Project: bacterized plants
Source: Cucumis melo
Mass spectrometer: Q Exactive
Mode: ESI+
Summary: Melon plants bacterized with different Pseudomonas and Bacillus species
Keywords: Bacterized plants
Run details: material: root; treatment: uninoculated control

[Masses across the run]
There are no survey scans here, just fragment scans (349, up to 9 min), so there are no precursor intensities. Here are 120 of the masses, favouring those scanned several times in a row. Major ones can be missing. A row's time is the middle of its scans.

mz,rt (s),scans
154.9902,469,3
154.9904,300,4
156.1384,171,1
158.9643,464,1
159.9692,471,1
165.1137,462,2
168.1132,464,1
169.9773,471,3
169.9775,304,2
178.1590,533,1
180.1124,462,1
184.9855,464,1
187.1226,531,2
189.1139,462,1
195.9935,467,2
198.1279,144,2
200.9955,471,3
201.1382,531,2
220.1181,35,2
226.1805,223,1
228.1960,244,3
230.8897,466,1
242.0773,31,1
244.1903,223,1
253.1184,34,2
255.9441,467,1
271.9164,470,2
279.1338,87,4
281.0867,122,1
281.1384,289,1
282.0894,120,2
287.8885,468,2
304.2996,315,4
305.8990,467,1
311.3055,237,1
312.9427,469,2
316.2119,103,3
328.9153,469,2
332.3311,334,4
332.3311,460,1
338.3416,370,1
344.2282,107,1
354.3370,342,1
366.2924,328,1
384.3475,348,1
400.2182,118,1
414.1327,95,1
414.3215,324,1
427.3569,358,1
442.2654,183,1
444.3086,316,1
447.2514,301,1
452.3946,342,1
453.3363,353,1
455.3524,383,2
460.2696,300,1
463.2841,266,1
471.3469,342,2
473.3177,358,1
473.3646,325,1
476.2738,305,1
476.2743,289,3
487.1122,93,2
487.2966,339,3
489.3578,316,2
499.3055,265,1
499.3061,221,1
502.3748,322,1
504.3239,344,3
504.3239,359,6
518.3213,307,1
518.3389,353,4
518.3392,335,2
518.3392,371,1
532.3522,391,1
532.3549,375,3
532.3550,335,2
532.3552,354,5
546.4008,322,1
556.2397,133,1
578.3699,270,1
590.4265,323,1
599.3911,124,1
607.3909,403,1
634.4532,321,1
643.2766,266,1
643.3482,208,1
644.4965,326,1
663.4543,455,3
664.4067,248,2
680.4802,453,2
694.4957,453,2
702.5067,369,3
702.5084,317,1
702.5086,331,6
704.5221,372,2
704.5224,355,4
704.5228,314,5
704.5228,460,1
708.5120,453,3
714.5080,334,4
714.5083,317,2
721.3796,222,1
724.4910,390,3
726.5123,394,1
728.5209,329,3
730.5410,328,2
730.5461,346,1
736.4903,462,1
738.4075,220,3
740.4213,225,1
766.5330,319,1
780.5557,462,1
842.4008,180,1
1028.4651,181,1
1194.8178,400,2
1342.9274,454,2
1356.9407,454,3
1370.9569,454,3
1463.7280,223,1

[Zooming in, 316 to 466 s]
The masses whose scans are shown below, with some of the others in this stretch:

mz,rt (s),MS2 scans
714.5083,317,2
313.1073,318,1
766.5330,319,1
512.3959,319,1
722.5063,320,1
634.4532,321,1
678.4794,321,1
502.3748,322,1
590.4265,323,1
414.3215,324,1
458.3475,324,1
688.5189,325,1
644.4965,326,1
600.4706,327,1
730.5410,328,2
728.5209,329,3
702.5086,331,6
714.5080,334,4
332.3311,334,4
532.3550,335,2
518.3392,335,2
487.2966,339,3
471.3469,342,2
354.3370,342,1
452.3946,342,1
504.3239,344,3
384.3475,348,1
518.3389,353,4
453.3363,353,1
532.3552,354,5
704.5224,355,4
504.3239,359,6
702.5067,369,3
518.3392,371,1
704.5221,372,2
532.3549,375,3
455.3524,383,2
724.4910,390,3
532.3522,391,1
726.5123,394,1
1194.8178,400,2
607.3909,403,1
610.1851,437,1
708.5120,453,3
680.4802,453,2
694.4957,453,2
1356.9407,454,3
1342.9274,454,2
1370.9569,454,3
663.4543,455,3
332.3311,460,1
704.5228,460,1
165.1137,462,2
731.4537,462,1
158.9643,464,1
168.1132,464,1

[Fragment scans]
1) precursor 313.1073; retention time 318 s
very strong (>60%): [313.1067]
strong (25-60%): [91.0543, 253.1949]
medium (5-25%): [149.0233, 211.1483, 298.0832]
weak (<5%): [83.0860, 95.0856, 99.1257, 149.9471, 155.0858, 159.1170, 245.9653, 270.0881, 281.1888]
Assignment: Ion C18H17O5+, likely [M+H]+ of C18H16O5; structure open. (p = 0.85).
Peak assignments:
- 313.1067: C18H17O5+ (precursor)
- 298.0832: C17H14O5+•
- 155.0858: C12H11+
- 149.0233: C8H5O3+
- 91.0543: C7H7+

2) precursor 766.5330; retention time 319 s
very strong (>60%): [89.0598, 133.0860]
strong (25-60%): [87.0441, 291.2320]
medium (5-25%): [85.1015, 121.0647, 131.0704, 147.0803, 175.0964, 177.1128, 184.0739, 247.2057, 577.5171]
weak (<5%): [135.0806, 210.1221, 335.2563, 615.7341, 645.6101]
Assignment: [M+NH4]+ of C39H72O13; a weak lead is CCCCCCCCCc1ccc(OCCOCCOCCOCCOCCOCCOCCOCCOCCOCCOCCOCCO)cc1 or something close to it. (p = 0.52).
Peak assignments:
- 577.5171: C37H69O4+
- 291.2320: C19H31O2+
- 247.2057: C17H27O+
- 177.1128: C8H17O4+
- 175.0964: C8H15O4+
- 147.0803: C10H11O+
- 133.0860: C6H13O3+
- 131.0704: C6H11O3+
- 121.0647: C8H9O+
- 89.0598: C4H9O2+
- 87.0441: C4H7O2+
- 85.1015: C6H13+
Ranked candidates for C39H72O13 [M+NH4]+:
- 0.33 CCCCCCCCCc1ccc(OCCOCCOCCOCCOCCOCCOCCOCCOCCOCCOCCOCCO)cc1
- 0.04 CCCCCCC(C)(C)c1ccc(OCCOCCOCCOCCOCCOCCOCCOCCOCCOCCOCCOCCO)cc1
- 0.63 something else

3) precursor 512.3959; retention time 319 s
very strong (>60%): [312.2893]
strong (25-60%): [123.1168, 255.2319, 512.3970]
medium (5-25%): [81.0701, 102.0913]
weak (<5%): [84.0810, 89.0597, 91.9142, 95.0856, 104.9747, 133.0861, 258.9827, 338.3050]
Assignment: Ion C29H54NO6+, likely [M+H]+ of C29H53NO6; structure open. (p = 0.77).
Peak assignments:
- 512.3970: C29H54NO6+ (precursor)
- 312.2893: C19H38NO2+
- 255.2319: C16H31O2+
- 123.1168: C9H15+
- 102.0913: C5H12NO+
- 81.0701: C6H9+
Ranked candidates for C29H53NO6 [M+H]+:
- 0.17 CCCCCCCCCCCCCC(=O)OCCN1C(C)(C)CC(OC(=O)CCC(=O)O)CC1(C)C (in silico)
- 0.83 something else

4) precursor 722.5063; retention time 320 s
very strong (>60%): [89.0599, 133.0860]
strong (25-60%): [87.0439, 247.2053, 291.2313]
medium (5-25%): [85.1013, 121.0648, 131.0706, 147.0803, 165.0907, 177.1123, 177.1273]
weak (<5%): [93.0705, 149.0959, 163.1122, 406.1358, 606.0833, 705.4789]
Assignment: [M+NH4]+ of C37H68O12; a weak lead is CCCCCCCCCc1ccc(OCCOCCOCCOCCOCCOCCOCCOCCOCCOCCOCCO)cc1 or something close to it. (p = 0.52). Likely class: Phenol ethers.
Peak assignments:
- 705.4789: C37H69O12+ (NH3 lost)
- 291.2313: C19H31O2+
- 247.2053: C17H27O+
- 177.1273: C12H17O+
- 177.1123: C8H17O4+
- 165.0907: C10H13O2+
- 163.1122: C11H15O+
- 149.0959: C10H13O+
- 147.0803: C10H11O+
- 133.0860: C6H13O3+
- 131.0706: C6H11O3+
- 121.0648: C8H9O+
- 93.0705: C7H9+
- 89.0599: C4H9O2+
- 87.0439: C4H7O2+
- 85.1013: C6H13+
Ranked candidates for C37H68O12 [M+NH4]+:
- 0.37 CCCCCCCCCc1ccc(OCCOCCOCCOCCOCCOCCOCCOCCOCCOCCOCCO)cc1
- 0.11 CCCCCCC(C)(C)c1ccc(OCCOCCOCCOCCOCCOCCOCCOCCOCCOCCOCCO)cc1
- 0.06 CCC(C)CCC(CC)c1ccc(OCCOCCOCCOCCOCCOCCOCCOCCOCCOCCOCCO)cc1
- 0.46 something else

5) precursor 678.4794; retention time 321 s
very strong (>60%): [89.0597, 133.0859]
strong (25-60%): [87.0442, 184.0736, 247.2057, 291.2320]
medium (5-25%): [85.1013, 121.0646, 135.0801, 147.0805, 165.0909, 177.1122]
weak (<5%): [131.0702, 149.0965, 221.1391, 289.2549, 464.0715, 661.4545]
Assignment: [M+NH4]+ of C35H64O11; a weak lead is CCCCCCCCCc1ccc(OCCOCCOCCOCCOCCOCCOCCOCCOCCOCCO)cc1 or something close to it. (p = 0.52).
Peak assignments:
- 661.4545: C35H65O11+ (NH3 lost)
- 291.2320: C19H31O2+
- 247.2057: C17H27O+
- 177.1122: C8H17O4+
- 165.0909: C10H13O2+
- 149.0965: C10H13O+
- 147.0805: C10H11O+
- 135.0801: C9H11O+
- 133.0859: C6H13O3+
- 131.0702: C6H11O3+
- 121.0646: C8H9O+
- 89.0597: C4H9O2+
- 87.0442: C4H7O2+
- 85.1013: C6H13+
Ranked candidates for C35H64O11 [M+NH4]+:
- 0.17 CCCCCCCCCc1ccc(OCCOCCOCCOCCOCCOCCOCCOCCOCCOCCO)cc1
- 0.14 CCCCCCC(C)(C)c1ccc(OCCOCCOCCOCCOCCOCCOCCOCCOCCOCCO)cc1
- 0.06 CC(C)CC(C)CC(C)c1ccc(OCCOCCOCCOCCOCCOCCOCCOCCOCCOCCO)cc1
- 0.63 something else

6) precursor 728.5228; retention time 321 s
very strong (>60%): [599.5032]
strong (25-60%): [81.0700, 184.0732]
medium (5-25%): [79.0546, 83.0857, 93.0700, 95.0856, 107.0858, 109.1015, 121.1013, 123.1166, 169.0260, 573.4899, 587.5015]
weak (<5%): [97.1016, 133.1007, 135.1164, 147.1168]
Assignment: Tentative composition C40H75NO8P+. (p = 0.58).
Peak assignments:
- 599.5032: C39H67O4+
- 587.5015: C38H67O4+
- 573.4899: C37H65O4+
- 184.0732: C5H15NO4P+
- 169.0260: C4H10O5P+
- 135.1164: C10H15+
- 133.1007: C10H13+
- 123.1166: C9H15+
- 121.1013: C9H13+
- 109.1015: C8H13+
- 107.0858: C8H11+
- 97.1016: C7H13+
- 95.0856: C7H11+
- 93.0700: C7H9+
- 83.0857: C6H11+
- 81.0700: C6H9+
- 79.0546: C6H7+

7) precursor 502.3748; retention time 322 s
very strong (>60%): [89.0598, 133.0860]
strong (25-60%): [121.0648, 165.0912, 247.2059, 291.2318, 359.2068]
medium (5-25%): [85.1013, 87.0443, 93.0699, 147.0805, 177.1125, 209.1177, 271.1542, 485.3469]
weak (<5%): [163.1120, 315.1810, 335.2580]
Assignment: Ion C27H52NO7+, likely [M+NH4]+ of C27H48O7; structure open. (p = 1.00).
Peak assignments:
- 485.3469: C27H49O7+ (NH3 lost)
- 359.2068: C18H31O7+
- 271.1542: C14H23O5+
- 247.2059: C17H27O+
- 209.1177: C12H17O3+
- 165.0912: C10H13O2+
- 163.1120: C11H15O+
- 147.0805: C10H11O+
- 121.0648: C8H9O+
- 93.0699: C7H9+
- 87.0443: C4H7O2+
- 85.1013: C6H13+
Ranked candidates for C27H48O7 [M+NH4]+:
- 0.21 CCCCCCC(C)(C)c1ccc(OCCOCCOCCOCCOCCOCCO)cc1
- 0.14 CCCCCCCCCc1ccc(OCCOCCOCCOCCOCCOCCO)cc1
- 0.65 something else

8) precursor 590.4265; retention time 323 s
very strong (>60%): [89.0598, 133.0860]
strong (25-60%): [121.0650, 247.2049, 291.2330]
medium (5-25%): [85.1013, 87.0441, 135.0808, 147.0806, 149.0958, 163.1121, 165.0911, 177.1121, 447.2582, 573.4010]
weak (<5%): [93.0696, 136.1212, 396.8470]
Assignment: [M+NH4]+ of C31H56O9; a weak lead is CCCCCCCCCc1ccc(OCCOCCOCCOCCOCCOCCOCCOCCO)cc1 or something close to it. (p = 0.52).
Peak assignments:
- 573.4010: C31H57O9+ (NH3 lost)
- 447.2582: C22H39O9+
- 291.2330: C19H31O2+
- 247.2049: C17H27O+
- 165.0911: C10H13O2+
- 163.1121: C11H15O+
- 149.0958: C10H13O+
- 147.0806: C10H11O+
- 135.0808: C9H11O+
- 121.0650: C8H9O+
- 93.0696: C7H9+
- 87.0441: C4H7O2+
- 85.1013: C6H13+
Ranked candidates for C31H56O9 [M+NH4]+:
- 0.30 CCCCCCCCCc1ccc(OCCOCCOCCOCCOCCOCCOCCOCCO)cc1
- 0.20 CCCCCCC(C)(C)c1ccc(OCCOCCOCCOCCOCCOCCOCCOCCO)cc1
- 0.50 something else

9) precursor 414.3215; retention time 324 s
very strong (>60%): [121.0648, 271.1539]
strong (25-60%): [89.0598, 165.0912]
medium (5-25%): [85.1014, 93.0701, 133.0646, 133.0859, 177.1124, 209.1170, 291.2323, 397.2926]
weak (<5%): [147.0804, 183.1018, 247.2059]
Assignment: Ion C23H44NO5+, likely [M+NH4]+ of C23H40O5; structure open. (p = 1.00).
Peak assignments:
- 271.1539: C14H23O5+
- 209.1170: C12H17O3+
- 165.0912: C10H13O2+
- 133.0646: C9H9O+
- 121.0648: C8H9O+
- 93.0701: C7H9+
- 85.1014: C6H13+

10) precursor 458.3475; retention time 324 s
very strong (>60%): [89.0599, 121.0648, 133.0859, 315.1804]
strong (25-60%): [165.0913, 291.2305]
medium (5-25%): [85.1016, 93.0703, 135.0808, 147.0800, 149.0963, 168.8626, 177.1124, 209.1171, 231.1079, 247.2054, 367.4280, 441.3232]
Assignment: Ion C25H48NO6+, likely [M+NH4]+ of C25H44O6; structure open. (p = 0.99). Likely class: Benzene and substituted derivatives.
Peak assignments:
- 441.3232: C25H45O6+ (NH3 lost)
- 315.1804: C16H27O6+
- 247.2054: C17H27O+
- 209.1171: C12H17O3+
- 165.0913: C10H13O2+
- 149.0963: C10H13O+
- 147.0800: C10H11O+
- 135.0808: C9H11O+
- 121.0648: C8H9O+
- 93.0703: C7H9+
- 85.1016: C6H13+
Ranked candidates for C25H44O6 [M+NH4]+:
- 0.28 CCCCCCC(C)(C)c1ccc(OCCOCCOCCOCCOCCO)cc1
- 0.14 CCCCCCCCCc1ccc(OCCOCCOCCOCCOCCO)cc1
- 0.58 something else

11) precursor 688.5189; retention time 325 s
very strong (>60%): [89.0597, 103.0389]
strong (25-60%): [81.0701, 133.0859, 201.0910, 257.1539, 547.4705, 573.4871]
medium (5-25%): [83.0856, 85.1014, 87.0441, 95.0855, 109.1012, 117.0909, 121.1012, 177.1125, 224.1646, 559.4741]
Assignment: Ion C34H74NO12+, likely [M+NH4]+ of C34H70O12; structure open. (p = 0.85). Likely class: Organooxygen compounds. A better scan would help confirm this.
Peak assignments:
- 257.1539: C17H21O2+
- 224.1646: C13H22NO2+
- 201.0910: C13H13O2+
- 177.1125: C8H17O4+
- 133.0859: C6H13O3+
- 121.1012: C9H13+
- 117.0909: C6H13O2+
- 109.1012: C8H13+
- 103.0389: C4H7O3+
- 95.0855: C7H11+
- 89.0597: C4H9O2+
- 87.0441: C4H7O2+
- 85.1014: C6H13+
- 83.0856: C6H11+
- 81.0701: C6H9+

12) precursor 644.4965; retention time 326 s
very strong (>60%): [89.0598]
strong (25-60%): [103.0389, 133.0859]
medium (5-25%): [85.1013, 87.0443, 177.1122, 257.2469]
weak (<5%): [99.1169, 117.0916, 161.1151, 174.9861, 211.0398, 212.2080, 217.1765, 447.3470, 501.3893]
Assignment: [M+NH4]+ of C32H66O11; a weak lead is CCCCCCCCCCCCOCCOCCOCCOCCOCCOCCOCCOCCOCCOCCO or something close to it. (p = 0.63). Likely class: Organooxygen compounds.
Peak assignments:
- 257.2469: C16H33O2+
- 177.1122: C8H17O4+
- 133.0859: C6H13O3+
- 103.0389: C4H7O3+
- 99.1169: C7H15+
- 89.0598: C4H9O2+
- 87.0443: C4H7O2+
- 85.1013: C6H13+

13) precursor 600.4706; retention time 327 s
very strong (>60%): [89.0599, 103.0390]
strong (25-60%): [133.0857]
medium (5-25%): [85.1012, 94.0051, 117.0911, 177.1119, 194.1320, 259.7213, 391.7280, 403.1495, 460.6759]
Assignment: [M+NH4]+ of C30H62O10; probably Polidocanol, CCCCCCCCCCCCOCCOCCOCCOCCOCCOCCOCCOCCOCCO or a near isomer. (p = 0.89).
Peak assignments:
- 177.1119: C8H17O4+
- 133.0857: C6H13O3+
- 117.0911: C6H13O2+
- 103.0390: C4H7O3+
- 89.0599: C4H9O2+
- 85.1012: C6H13+

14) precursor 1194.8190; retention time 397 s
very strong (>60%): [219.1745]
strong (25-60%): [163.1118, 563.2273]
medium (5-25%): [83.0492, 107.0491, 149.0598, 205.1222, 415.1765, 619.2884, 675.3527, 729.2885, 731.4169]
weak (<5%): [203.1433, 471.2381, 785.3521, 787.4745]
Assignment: Likely Antioxidant 1010, CC(C)(C)c1cc(CCC(=O)OCC(COC(=O)CCc2cc(C(C)(C)C)c(O)c(C(C)(C)C)c2)(COC(=O)CCc2cc(C(C)(C)C)c(O)c(C(C)(C)C)c2)COC(=O)CCc2cc(C(C)(C)C)c(O)c(C(C)(C)C)c2)cc(C(C)(C)C)c1O (C73H108O12, [M+NH4]+). (p = 0.85).
Peak assignments:
- 785.3521: C45H53O12+
- 731.4169: C44H59O9+
- 729.2885: C41H45O12+
- 675.3527: C40H51O9+
- 471.2381: C27H35O7+
- 415.1765: C23H27O7+
- 219.1745: C15H23O+ from *Cc1cc(C(C)(C)C)c(O)c(C(C)(C)C)c1
- 205.1222: C13H17O2+
- 163.1118: C11H15O+
- 149.0598: C9H9O2+
- 107.0491: C7H7O+ hydroxybenzyl
- 83.0492: C5H7O+
Ranked candidates for C73H108O12 [M+NH4]+:
- 0.85 Antioxidant 1010, CC(C)(C)c1cc(CCC(=O)OCC(COC(=O)CCc2cc(C(C)(C)C)c(O)c(C(C)(C)C)c2)(COC(=O)CCc2cc(C(C)(C)C)c(O)c(C(C)(C)C)c2)COC(=O)CCc2cc(C(C)(C)C)c(O)c(C(C)(C)C)c2)cc(C(C)(C)C)c1O
- 0.15 something else

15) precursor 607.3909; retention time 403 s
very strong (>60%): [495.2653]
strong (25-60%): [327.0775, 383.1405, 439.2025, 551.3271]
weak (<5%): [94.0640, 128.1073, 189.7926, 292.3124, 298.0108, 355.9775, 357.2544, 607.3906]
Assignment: Ion C38H56O4P+, likely [M+H]+ of C38H55O4P; structure open. (p = 0.86).
Peak assignments:
- 607.3906: C38H56O4P+ (precursor)
- 551.3271: C34H48O4P+ (C4H8 lost)
- 495.2653: C30H40O4P+
- 439.2025: C26H32O4P+
- 383.1405: C22H24O4P+
- 327.0775: C18H16O4P+
Ranked candidates for C38H55O4P [M+H]+:
- 0.16 CC(C)(C)c1ccc(OP(=O)(Oc2ccc(C(C)(C)C)cc2C(C)(C)C)Oc2ccc(C(C)(C)C)cc2C(C)(C)C)cc1 (in silico)
- 0.04 (2-tert-butylphenyl) bis(2,4-ditert-butylphenyl) phosphate, CC(C)(C)c1ccc(OP(=O)(Oc2ccccc2C(C)(C)C)Oc2ccc(C(C)(C)C)cc2C(C)(C)C)c(C(C)(C)C)c1
- 0.80 something else

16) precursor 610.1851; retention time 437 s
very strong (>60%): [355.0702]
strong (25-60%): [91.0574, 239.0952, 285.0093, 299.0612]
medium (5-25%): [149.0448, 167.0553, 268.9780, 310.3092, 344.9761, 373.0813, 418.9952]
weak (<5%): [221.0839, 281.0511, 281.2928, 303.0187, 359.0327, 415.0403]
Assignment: Likely siloxane background ion. (p = 0.95)

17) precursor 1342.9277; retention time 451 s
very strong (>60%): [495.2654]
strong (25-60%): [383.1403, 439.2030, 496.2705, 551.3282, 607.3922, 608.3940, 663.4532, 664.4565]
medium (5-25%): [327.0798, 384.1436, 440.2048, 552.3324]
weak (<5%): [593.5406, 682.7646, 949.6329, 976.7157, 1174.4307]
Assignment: Tentative composition C84H130NO8P2+. Another ion of the same compound would help confirm this.

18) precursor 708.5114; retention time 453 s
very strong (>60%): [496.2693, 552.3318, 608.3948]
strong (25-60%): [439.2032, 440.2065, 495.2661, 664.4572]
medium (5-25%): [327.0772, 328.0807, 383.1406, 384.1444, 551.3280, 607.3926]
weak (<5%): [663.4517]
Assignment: Ranked ion formulas (unconfirmed): C37H76NO7P2+ 0.16.

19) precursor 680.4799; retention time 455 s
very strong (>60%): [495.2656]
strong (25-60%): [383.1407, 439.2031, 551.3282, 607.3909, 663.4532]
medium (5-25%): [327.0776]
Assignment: Likely Tris(2,4-di-tert-butylphenyl)phosphate, CC(C)(C)c1ccc(OP(=O)(Oc2ccc(C(C)(C)C)cc2C(C)(C)C)Oc2ccc(C(C)(C)C)cc2C(C)(C)C)c(C(C)(C)C)c1 (C42H63O4P, [M+NH4]+). (p = 0.84).
Peak assignments:
- 663.4532: C42H64O4P+ (NH3 lost)
- 607.3909: C38H56O4P+ (C4H11N lost)
- 551.3282: C34H48O4P+
- 495.2656: C30H40O4P+
- 439.2031: C26H32O4P+
- 383.1407: C22H24O4P+
- 327.0776: C18H16O4P+
Ranked candidates for C42H63O4P [M+NH4]+:
- 0.84 Tris(2,4-di-tert-butylphenyl)phosphate, CC(C)(C)c1ccc(OP(=O)(Oc2ccc(C(C)(C)C)cc2C(C)(C)C)Oc2ccc(C(C)(C)C)cc2C(C)(C)C)c(C(C)(C)C)c1
- 0.16 something else

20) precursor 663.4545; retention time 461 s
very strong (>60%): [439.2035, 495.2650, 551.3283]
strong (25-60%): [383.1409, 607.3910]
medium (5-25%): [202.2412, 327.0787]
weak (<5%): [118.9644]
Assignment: Elutes with scan 19, and together they fit one molecule, C42H63O4P, as [M+NH4]+ there and [M+H]+ here. [M+H]+, C42H63O4P, CC(C)(C)c1ccc(OP(=O)(Oc2ccc(C(C)(C)C)cc2C(C)(C)C)Oc2ccc(C(C)(C)C)cc2C(C)(C)C)c(C(C)(C)C)c1, Tris(2,4-di-tert-butylphenyl)phosphate [level 2].
Peak assignments:
- 607.3910: C38H56O4P+ (C4H8 lost)
- 551.3283: C34H48O4P+
- 495.2650: C30H40O4P+
- 439.2035: C26H32O4P+
- 383.1409: C22H24O4P+

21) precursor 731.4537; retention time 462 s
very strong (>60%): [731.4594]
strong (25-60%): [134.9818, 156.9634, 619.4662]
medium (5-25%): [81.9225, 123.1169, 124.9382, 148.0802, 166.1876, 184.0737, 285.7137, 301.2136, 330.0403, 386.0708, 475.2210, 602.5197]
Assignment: Tentative composition C40H67NaO8P+. What was isolated is the M+2 isotope of that ion.

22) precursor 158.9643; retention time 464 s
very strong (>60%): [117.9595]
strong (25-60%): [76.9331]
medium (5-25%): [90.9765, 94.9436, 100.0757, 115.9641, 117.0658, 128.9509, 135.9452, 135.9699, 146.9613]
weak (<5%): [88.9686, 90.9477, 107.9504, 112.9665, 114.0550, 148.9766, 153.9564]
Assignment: Likely salt cluster ion. (p = 0.80)

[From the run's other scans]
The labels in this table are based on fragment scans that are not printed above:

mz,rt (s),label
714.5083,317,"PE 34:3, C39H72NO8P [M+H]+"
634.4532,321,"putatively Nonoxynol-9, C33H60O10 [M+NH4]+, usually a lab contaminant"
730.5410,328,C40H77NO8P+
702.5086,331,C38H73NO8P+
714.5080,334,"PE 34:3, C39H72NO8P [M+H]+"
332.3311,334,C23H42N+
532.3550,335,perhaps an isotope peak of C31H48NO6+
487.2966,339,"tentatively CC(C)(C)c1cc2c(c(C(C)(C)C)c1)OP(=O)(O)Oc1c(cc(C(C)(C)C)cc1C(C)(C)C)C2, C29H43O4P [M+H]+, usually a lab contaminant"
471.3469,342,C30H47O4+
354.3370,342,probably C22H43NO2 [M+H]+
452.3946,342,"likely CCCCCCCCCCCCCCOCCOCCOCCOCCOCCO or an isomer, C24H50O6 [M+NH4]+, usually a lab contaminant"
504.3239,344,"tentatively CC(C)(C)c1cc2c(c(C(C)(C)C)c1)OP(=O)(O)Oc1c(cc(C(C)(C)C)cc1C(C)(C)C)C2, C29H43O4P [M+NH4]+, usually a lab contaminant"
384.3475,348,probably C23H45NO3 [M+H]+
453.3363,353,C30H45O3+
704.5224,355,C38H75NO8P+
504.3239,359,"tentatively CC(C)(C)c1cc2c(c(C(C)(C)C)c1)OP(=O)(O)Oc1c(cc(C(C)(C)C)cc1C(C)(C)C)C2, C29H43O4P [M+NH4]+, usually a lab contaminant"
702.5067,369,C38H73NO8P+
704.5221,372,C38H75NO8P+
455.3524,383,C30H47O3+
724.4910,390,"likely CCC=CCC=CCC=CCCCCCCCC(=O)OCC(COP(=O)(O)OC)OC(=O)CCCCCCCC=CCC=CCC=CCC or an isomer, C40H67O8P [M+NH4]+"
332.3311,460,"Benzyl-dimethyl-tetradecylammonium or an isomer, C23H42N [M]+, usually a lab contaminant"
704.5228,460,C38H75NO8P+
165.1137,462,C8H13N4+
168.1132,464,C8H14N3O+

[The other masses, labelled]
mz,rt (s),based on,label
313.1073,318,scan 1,probably C18H16O5 [M+H]+
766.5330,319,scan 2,"tentatively CCCCCCCCCc1ccc(OCCOCCOCCOCCOCCOCCOCCOCCOCCOCCOCCOCCO)cc1 or an isomer, C39H72O13 [M+NH4]+, usually a lab contaminant"
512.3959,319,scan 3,probably C29H53NO6 [M+H]+
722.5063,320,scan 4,"tentatively CCCCCCCCCc1ccc(OCCOCCOCCOCCOCCOCCOCCOCCOCCOCCOCCO)cc1 or an isomer, C37H68O12 [M+NH4]+, usually a lab contaminant"
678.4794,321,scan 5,"tentatively CCCCCCCCCc1ccc(OCCOCCOCCOCCOCCOCCOCCOCCOCCOCCO)cc1 or an isomer, C35H64O11 [M+NH4]+, usually a lab contaminant"
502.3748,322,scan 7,"probably C27H48O7 [M+NH4]+, in a PEG-type series, so probably a contaminant"
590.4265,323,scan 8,"tentatively CCCCCCCCCc1ccc(OCCOCCOCCOCCOCCOCCOCCOCCO)cc1 or an isomer, C31H56O9 [M+NH4]+, usually a lab contaminant"
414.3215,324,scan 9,"probably C23H40O5 [M+NH4]+, in a PEG-type series, so probably a contaminant"
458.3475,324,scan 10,"probably C25H44O6 [M+NH4]+, in a PEG-type series, so probably a contaminant"
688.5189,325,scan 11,probably C34H70O12 [M+NH4]+
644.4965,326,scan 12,"tentatively CCCCCCCCCCCCOCCOCCOCCOCCOCCOCCOCCOCCOCCOCCO or an isomer, C32H66O11 [M+NH4]+, usually a lab contaminant"
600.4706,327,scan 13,"likely Polidocanol or an isomer, C30H62O10 [M+NH4]+, usually a lab contaminant"
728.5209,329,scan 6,tentatively C40H75NO8P+
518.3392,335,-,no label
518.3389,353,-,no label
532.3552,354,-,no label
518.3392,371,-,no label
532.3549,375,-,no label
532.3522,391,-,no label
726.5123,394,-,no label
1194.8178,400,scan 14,"likely Antioxidant 1010, C73H108O12 [M+NH4]+, usually a lab contaminant"
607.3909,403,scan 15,probably C38H55O4P [M+H]+
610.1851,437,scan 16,probably a siloxane background ion
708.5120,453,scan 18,no label
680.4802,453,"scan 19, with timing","probably [M+NH4]+ of the molecule that gives 663.4543 (putatively Tris(2,4-di-tert-butylphenyl)phosphate), usually a lab contaminant"
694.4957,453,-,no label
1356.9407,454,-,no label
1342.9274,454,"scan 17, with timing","probably [2M+NH4]+ of the molecule that gives 663.4543 (putatively Tris(2,4-di-tert-butylphenyl)phosphate), usually a lab contaminant"
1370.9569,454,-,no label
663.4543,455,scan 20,"putatively Tris(2,4-di-tert-butylphenyl)phosphate, C42H63O4P [M+H]+, usually a lab contaminant"
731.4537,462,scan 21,perhaps an isotope peak of C40H67NaO8P+
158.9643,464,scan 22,probably a salt cluster ion

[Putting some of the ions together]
- At 455 s, 3 masses probably come from one molecule, putatively Tris(2,4-di-tert-butylphenyl)phosphate (C42H63O4P), usually a lab contaminant: 663.4543 [M+H]+, 680.4802 [M+NH4]+ and 1342.9274 [2M+NH4]+.